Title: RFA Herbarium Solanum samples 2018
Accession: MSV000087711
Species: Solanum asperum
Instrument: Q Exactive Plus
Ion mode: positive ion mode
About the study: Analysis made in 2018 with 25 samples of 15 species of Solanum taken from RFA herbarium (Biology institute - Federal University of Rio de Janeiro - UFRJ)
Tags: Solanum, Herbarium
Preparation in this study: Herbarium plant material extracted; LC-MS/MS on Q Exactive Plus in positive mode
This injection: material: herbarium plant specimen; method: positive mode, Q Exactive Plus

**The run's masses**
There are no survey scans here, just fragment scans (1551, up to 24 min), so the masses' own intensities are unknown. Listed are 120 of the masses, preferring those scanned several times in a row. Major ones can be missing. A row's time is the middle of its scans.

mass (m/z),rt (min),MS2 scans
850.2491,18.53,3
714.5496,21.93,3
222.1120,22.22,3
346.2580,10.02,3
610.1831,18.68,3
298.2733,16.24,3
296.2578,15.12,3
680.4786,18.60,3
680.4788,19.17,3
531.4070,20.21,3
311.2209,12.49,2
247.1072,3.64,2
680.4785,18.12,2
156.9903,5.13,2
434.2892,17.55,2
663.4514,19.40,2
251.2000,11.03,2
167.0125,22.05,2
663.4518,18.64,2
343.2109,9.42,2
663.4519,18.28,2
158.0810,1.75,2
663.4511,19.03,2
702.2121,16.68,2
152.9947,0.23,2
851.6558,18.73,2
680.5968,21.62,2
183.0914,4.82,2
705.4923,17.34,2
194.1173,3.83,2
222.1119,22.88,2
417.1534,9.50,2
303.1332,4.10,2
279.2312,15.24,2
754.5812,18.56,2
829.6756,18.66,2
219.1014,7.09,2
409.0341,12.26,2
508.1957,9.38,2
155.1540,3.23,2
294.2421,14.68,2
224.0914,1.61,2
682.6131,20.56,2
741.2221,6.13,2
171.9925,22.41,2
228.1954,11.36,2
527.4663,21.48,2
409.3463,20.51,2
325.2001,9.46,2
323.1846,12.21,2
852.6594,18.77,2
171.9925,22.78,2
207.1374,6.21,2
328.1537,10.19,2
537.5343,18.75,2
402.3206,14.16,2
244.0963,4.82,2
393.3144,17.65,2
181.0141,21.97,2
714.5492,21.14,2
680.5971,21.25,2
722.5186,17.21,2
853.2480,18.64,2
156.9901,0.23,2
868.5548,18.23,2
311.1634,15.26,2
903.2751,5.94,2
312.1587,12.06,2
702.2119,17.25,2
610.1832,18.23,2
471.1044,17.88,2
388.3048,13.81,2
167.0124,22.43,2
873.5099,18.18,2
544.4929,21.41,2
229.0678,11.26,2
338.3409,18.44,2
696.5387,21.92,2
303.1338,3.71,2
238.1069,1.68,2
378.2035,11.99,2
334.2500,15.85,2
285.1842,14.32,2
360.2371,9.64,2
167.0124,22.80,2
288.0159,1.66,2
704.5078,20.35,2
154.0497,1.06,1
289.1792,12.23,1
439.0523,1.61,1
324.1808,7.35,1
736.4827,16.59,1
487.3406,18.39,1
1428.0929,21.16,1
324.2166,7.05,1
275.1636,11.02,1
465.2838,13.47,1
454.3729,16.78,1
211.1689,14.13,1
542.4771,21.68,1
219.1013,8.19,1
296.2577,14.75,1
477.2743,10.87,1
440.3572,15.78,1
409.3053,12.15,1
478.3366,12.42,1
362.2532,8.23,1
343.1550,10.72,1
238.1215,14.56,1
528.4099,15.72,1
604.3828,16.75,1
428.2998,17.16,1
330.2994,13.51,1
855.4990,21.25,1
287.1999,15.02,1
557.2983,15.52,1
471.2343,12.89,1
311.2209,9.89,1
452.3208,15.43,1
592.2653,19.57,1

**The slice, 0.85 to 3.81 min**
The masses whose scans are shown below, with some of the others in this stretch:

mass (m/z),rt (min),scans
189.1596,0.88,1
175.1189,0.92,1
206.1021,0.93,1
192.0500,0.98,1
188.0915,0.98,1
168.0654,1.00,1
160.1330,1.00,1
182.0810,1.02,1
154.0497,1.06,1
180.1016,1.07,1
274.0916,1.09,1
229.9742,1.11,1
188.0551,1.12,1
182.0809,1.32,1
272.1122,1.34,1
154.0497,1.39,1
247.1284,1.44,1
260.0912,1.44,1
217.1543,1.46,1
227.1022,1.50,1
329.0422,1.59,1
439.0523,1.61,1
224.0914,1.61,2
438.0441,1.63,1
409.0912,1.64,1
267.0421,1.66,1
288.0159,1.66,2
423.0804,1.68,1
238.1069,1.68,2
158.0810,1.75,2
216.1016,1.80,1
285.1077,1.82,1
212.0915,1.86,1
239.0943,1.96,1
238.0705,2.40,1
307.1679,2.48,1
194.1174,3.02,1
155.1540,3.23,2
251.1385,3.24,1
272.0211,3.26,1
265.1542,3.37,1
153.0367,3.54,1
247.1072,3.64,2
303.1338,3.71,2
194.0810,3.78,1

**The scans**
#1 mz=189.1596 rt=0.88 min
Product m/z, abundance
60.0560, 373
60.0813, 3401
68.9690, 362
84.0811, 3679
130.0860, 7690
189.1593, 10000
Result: Assigned product ions: 130.0860 C6H12NO2+, 84.0811 C5H10N+, 60.0813 C3H10N+. The ion is C9H21N2O2+. Likely class: Carboxylic acids and derivatives.

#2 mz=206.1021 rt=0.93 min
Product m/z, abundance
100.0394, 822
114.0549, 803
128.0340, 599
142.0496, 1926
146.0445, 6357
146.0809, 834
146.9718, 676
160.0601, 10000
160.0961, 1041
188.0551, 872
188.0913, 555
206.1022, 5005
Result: Peaks explained: 160.0601 C6H10NO4+, 146.0445 C5H8NO4+, 142.0496 C6H8NO3+. Likely formula C8H15NO5 ([M+H]+, ion C8H16NO5+). Likely class: Carboxylic acids and derivatives.
Structure candidates for C8H15NO5 [M+H]+, most likely first: 2-(3-hydroxypropylamino)pentanedioic acid, O=C(O)CCC(NCCCO)C(=O)O 7% | CC(CC(=O)O)NC(C(=O)O)C(C)O (in silico) 3% | none of these 90%

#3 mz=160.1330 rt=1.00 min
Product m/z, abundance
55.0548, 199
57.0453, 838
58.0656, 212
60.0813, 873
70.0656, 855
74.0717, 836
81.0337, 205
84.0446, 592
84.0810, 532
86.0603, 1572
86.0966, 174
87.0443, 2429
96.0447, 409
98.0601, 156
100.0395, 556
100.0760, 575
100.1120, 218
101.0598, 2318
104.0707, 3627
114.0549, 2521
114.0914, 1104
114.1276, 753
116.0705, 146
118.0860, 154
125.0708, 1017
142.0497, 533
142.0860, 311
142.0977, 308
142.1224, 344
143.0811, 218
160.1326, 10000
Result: Assigned product ions: 104.0707 C4H10NO2+, 101.0598 C5H9O2+, 87.0443 C4H7O2+, 86.0603 C4H8NO+. The ion is C8H18NO2+.

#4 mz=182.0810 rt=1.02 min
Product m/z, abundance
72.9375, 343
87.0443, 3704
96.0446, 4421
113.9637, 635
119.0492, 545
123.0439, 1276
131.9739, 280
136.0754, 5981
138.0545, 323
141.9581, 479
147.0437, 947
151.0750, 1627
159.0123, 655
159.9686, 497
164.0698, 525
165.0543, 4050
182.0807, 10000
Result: Losses from the precursor: NH3 to 165.0543, H2O + NH3 to 147.0437, CH2O2 to 136.0754. Assigned ions: 165.0543 C9H9O3+, 136.0754 C8H10NO+, 96.0446 C5H6NO+, 87.0443 C4H7O2+. [M+H]+ of C9H11NO3; best candidate, uncertain: Tyrosine, NC(Cc1ccc(O)cc1)C(=O)O.
Structure candidates for C9H11NO3 [M+H]+, most likely first: Tyrosine, NC(Cc1ccc(O)cc1)C(=O)O 66% | none of these 34%

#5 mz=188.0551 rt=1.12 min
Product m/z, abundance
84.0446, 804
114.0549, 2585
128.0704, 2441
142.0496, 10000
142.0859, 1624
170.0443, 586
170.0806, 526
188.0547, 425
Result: Fragments: 170.0443 C7H8NO4+, 142.0496 C6H8NO3+, 114.0549 C5H8NO2+, 84.0446 C4H6NO+. The ion is C7H10NO5+.
Structure candidates for C7H9NO5 [M+H]+, most likely first: Macpca, O=C(O)CC(=O)NC1(C(=O)O)CC1 22% | none of these 78%

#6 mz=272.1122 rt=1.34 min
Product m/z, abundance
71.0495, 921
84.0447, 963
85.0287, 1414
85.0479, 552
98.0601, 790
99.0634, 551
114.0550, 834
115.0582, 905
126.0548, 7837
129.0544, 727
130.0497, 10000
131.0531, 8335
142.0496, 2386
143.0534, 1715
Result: Losses from the precursor: C6H10O4 to 126.0548. Likely formula C12H17NO6 ([M+H]+, ion C12H18NO6+). A better scan would help confirm this.

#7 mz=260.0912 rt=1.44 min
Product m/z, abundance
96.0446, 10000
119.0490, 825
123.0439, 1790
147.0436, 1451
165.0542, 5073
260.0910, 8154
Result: Fragments: 165.0542 C9H9O3+, 96.0446 C5H6NO+. Likely formula C14H14NO4 ([M]+, ion C14H14NO4+).
Structure candidates for C14H14NO4 [M]+, most likely first: O=C(O)C(Cc1ccc(O)cc1)[n+]1cccc(O)c1 (in silico) 21% | none of these 79%

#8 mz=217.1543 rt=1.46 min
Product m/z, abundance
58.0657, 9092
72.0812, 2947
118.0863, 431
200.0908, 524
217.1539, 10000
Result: Peaks explained: 72.0812 C4H10N+, 58.0657 C3H8N+. Likely formula C10H20N2O3 ([M+H]+, ion C10H21N2O3+). Likely class: Carboxylic acids and derivatives.

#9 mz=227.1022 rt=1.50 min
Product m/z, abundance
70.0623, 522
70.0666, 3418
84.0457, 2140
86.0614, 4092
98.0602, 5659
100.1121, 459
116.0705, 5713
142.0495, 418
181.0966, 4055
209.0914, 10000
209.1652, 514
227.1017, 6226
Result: Peaks explained: 209.0914 C10H13N2O3+, 181.0966 C9H13N2O2+, 142.0495 C6H8NO3+, 116.0705 C5H10NO2+, 98.0602 C5H8NO+. The ion is C10H15N2O4+. Likely class: Carboxylic acids and derivatives.

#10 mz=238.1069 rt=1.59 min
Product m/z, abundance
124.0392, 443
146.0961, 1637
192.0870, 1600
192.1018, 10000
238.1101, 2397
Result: Fragment formulas: 192.1018 C11H14NO2+, 146.0961 C10H12N+, 124.0392 C6H6NO2+. Likely formula C12H15NO4 ([M+H]+, ion C12H16NO4+). Likely class: Carboxylic acids and derivatives.

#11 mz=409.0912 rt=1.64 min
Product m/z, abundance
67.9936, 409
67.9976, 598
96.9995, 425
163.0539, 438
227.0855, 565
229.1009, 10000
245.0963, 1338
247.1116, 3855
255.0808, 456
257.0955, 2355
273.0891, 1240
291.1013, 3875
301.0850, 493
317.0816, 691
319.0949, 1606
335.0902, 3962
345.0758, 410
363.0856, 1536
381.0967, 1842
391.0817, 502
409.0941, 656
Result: Fragments: 335.0902 C20H15O5+, 291.1013 C19H15O3+, 229.1009 C18H13+. The ion is C22H17O8+.

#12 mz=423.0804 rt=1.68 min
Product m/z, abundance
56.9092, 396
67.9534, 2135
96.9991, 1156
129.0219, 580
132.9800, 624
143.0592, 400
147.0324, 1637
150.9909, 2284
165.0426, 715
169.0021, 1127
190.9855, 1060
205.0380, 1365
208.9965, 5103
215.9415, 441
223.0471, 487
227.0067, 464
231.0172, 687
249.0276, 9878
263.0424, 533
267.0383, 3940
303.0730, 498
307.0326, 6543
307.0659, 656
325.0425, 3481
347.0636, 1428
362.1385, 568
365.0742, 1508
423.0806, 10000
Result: Likely metal adduct ion.

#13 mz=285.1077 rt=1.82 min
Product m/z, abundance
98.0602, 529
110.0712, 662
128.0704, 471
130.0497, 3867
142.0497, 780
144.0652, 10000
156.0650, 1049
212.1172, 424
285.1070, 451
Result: Losses from the precursor: C5H7NO3 to 156.0650. Peaks explained: 156.0650 C7H10NO3+, 144.0652 C6H10NO3+, 142.0497 C6H8NO3+, 130.0497 C5H8NO3+. Ion formula probably C12H17N2O6+.
Structure candidates for C12H16N2O6 [M+H]+, most likely first: O=C(O)C1CC(=O)C(NCN2CC(C(=O)O)CC2=O)C1 11% | O=C(O)CNC(=O)CCCNC=C1C(=O)CCOC1=O (in silico) 3% | none of these 86%

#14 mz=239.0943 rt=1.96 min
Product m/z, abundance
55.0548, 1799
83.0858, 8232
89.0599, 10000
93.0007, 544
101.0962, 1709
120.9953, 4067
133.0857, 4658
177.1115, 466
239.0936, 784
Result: Fragments: 133.0857 C6H13O3+, 120.9953 C3H5O3S+, 89.0599 C4H9O2+, 83.0858 C6H11+. Likely formula C9H18O5S ([M+H]+, ion C9H19O5S+).

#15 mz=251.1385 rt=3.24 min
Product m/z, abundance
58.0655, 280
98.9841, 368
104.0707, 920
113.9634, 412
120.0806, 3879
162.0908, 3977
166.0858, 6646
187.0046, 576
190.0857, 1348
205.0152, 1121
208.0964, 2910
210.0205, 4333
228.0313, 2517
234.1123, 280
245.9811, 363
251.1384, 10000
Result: Likely formula C13H18N2O3 ([M+H]+, ion C13H19N2O3+). Likely class: Carboxylic acids and derivatives.
Structure candidates for C13H18N2O3 [M+H]+, most likely first: 2-[3-(methylamino)propanoylamino]-3-phenylpropanoic acid, CNCCC(=O)NC(Cc1ccccc1)C(=O)O (in silico) 11% | none of these 89%

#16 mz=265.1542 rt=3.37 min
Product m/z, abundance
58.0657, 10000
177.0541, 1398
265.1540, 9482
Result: Peaks explained: 177.0541 C10H9O3+, 58.0657 C3H8N+. The ion is C14H21N2O3+.

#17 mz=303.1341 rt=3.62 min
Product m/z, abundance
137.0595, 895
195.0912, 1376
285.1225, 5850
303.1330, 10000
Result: Fragment formulas: 285.1225 C16H17N2O3+, 195.0912 C13H11N2+, 137.0595 C8H9O2+. Likely formula C16H18N2O4 ([M+H]+, ion C16H19N2O4+).

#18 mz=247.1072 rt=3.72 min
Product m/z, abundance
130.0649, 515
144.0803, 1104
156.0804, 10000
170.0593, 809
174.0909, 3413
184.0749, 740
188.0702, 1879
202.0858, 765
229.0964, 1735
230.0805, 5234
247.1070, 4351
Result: Assigned product ions: 230.0805 C13H12NO3+, 156.0804 C11H10N+. Likely formula C13H14N2O3 ([M+H]+, ion C13H15N2O3+).
Structure candidates for C13H14N2O3 [M+H]+, most likely first: O=C(O)C1Cc2c([nH]c3ccccc23)C(CO)N1 43% | 2-amino-5-(1H-indol-3-yl)-4-oxopentanoic acid, NC(CC(=O)Cc1c[nH]c2ccccc12)C(=O)O 4% | none of these 53%

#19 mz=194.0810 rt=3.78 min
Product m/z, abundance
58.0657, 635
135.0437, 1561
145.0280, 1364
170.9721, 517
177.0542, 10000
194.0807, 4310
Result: Fragment formulas: 177.0542 C10H9O3+, 145.0280 C9H5O2+, 135.0437 C8H7O2+, 58.0657 C3H8N+. The ion is C10H12NO3+. Likely class: Cinnamic acids and derivatives.

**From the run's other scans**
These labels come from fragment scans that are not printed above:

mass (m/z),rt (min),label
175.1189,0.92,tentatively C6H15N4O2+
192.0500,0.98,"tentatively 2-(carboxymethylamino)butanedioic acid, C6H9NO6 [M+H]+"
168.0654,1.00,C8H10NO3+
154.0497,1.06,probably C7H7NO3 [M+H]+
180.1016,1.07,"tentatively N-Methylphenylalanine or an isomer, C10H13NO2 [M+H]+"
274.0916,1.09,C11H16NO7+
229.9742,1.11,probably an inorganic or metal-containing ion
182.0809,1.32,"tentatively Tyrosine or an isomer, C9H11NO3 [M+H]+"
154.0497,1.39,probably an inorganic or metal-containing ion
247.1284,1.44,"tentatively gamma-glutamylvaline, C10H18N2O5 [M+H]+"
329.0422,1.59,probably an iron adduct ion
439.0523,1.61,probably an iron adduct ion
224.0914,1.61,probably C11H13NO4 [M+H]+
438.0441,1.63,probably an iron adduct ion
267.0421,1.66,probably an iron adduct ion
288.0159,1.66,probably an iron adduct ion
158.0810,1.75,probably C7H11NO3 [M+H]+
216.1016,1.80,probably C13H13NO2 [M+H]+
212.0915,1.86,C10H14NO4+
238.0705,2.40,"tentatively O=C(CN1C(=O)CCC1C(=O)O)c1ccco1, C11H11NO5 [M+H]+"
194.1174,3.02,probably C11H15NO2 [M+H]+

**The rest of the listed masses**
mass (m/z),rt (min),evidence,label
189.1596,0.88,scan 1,C9H21N2O2+
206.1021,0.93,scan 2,probably C8H15NO5 [M+H]+
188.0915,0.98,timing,probably [M+H-H2O]+ of the molecule that gives 206.1021 (C8H15NO5)
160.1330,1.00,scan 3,C8H18NO2+
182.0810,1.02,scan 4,"tentatively Tyrosine, C9H11NO3 [M+H]+"
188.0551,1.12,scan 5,C7H10NO5+
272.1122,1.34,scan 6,probably C12H17NO6 [M+H]+
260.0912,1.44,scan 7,probably C14H14NO4 [M]+
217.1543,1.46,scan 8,probably C10H20N2O3 [M+H]+
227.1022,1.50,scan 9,C10H15N2O4+
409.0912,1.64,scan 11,C22H17O8+
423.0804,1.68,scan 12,probably a metal adduct ion
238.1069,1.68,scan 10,probably C12H15NO4 [M+H]+
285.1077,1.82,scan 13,tentatively C12H17N2O6+
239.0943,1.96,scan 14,probably C9H18O5S [M+H]+
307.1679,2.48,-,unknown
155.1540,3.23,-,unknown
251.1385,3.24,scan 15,probably C13H18N2O3 [M+H]+
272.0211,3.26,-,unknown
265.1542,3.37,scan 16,C14H21N2O3+
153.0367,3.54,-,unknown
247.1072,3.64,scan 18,probably C13H14N2O3 [M+H]+
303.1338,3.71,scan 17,probably C16H18N2O4 [M+H]+
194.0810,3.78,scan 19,C10H12NO3+

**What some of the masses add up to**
- At 0.93 min, 2 masses probably come from one molecule, C8H15NO5: 206.1021 [M+H]+ and 188.0915 [M+H-H2O]+.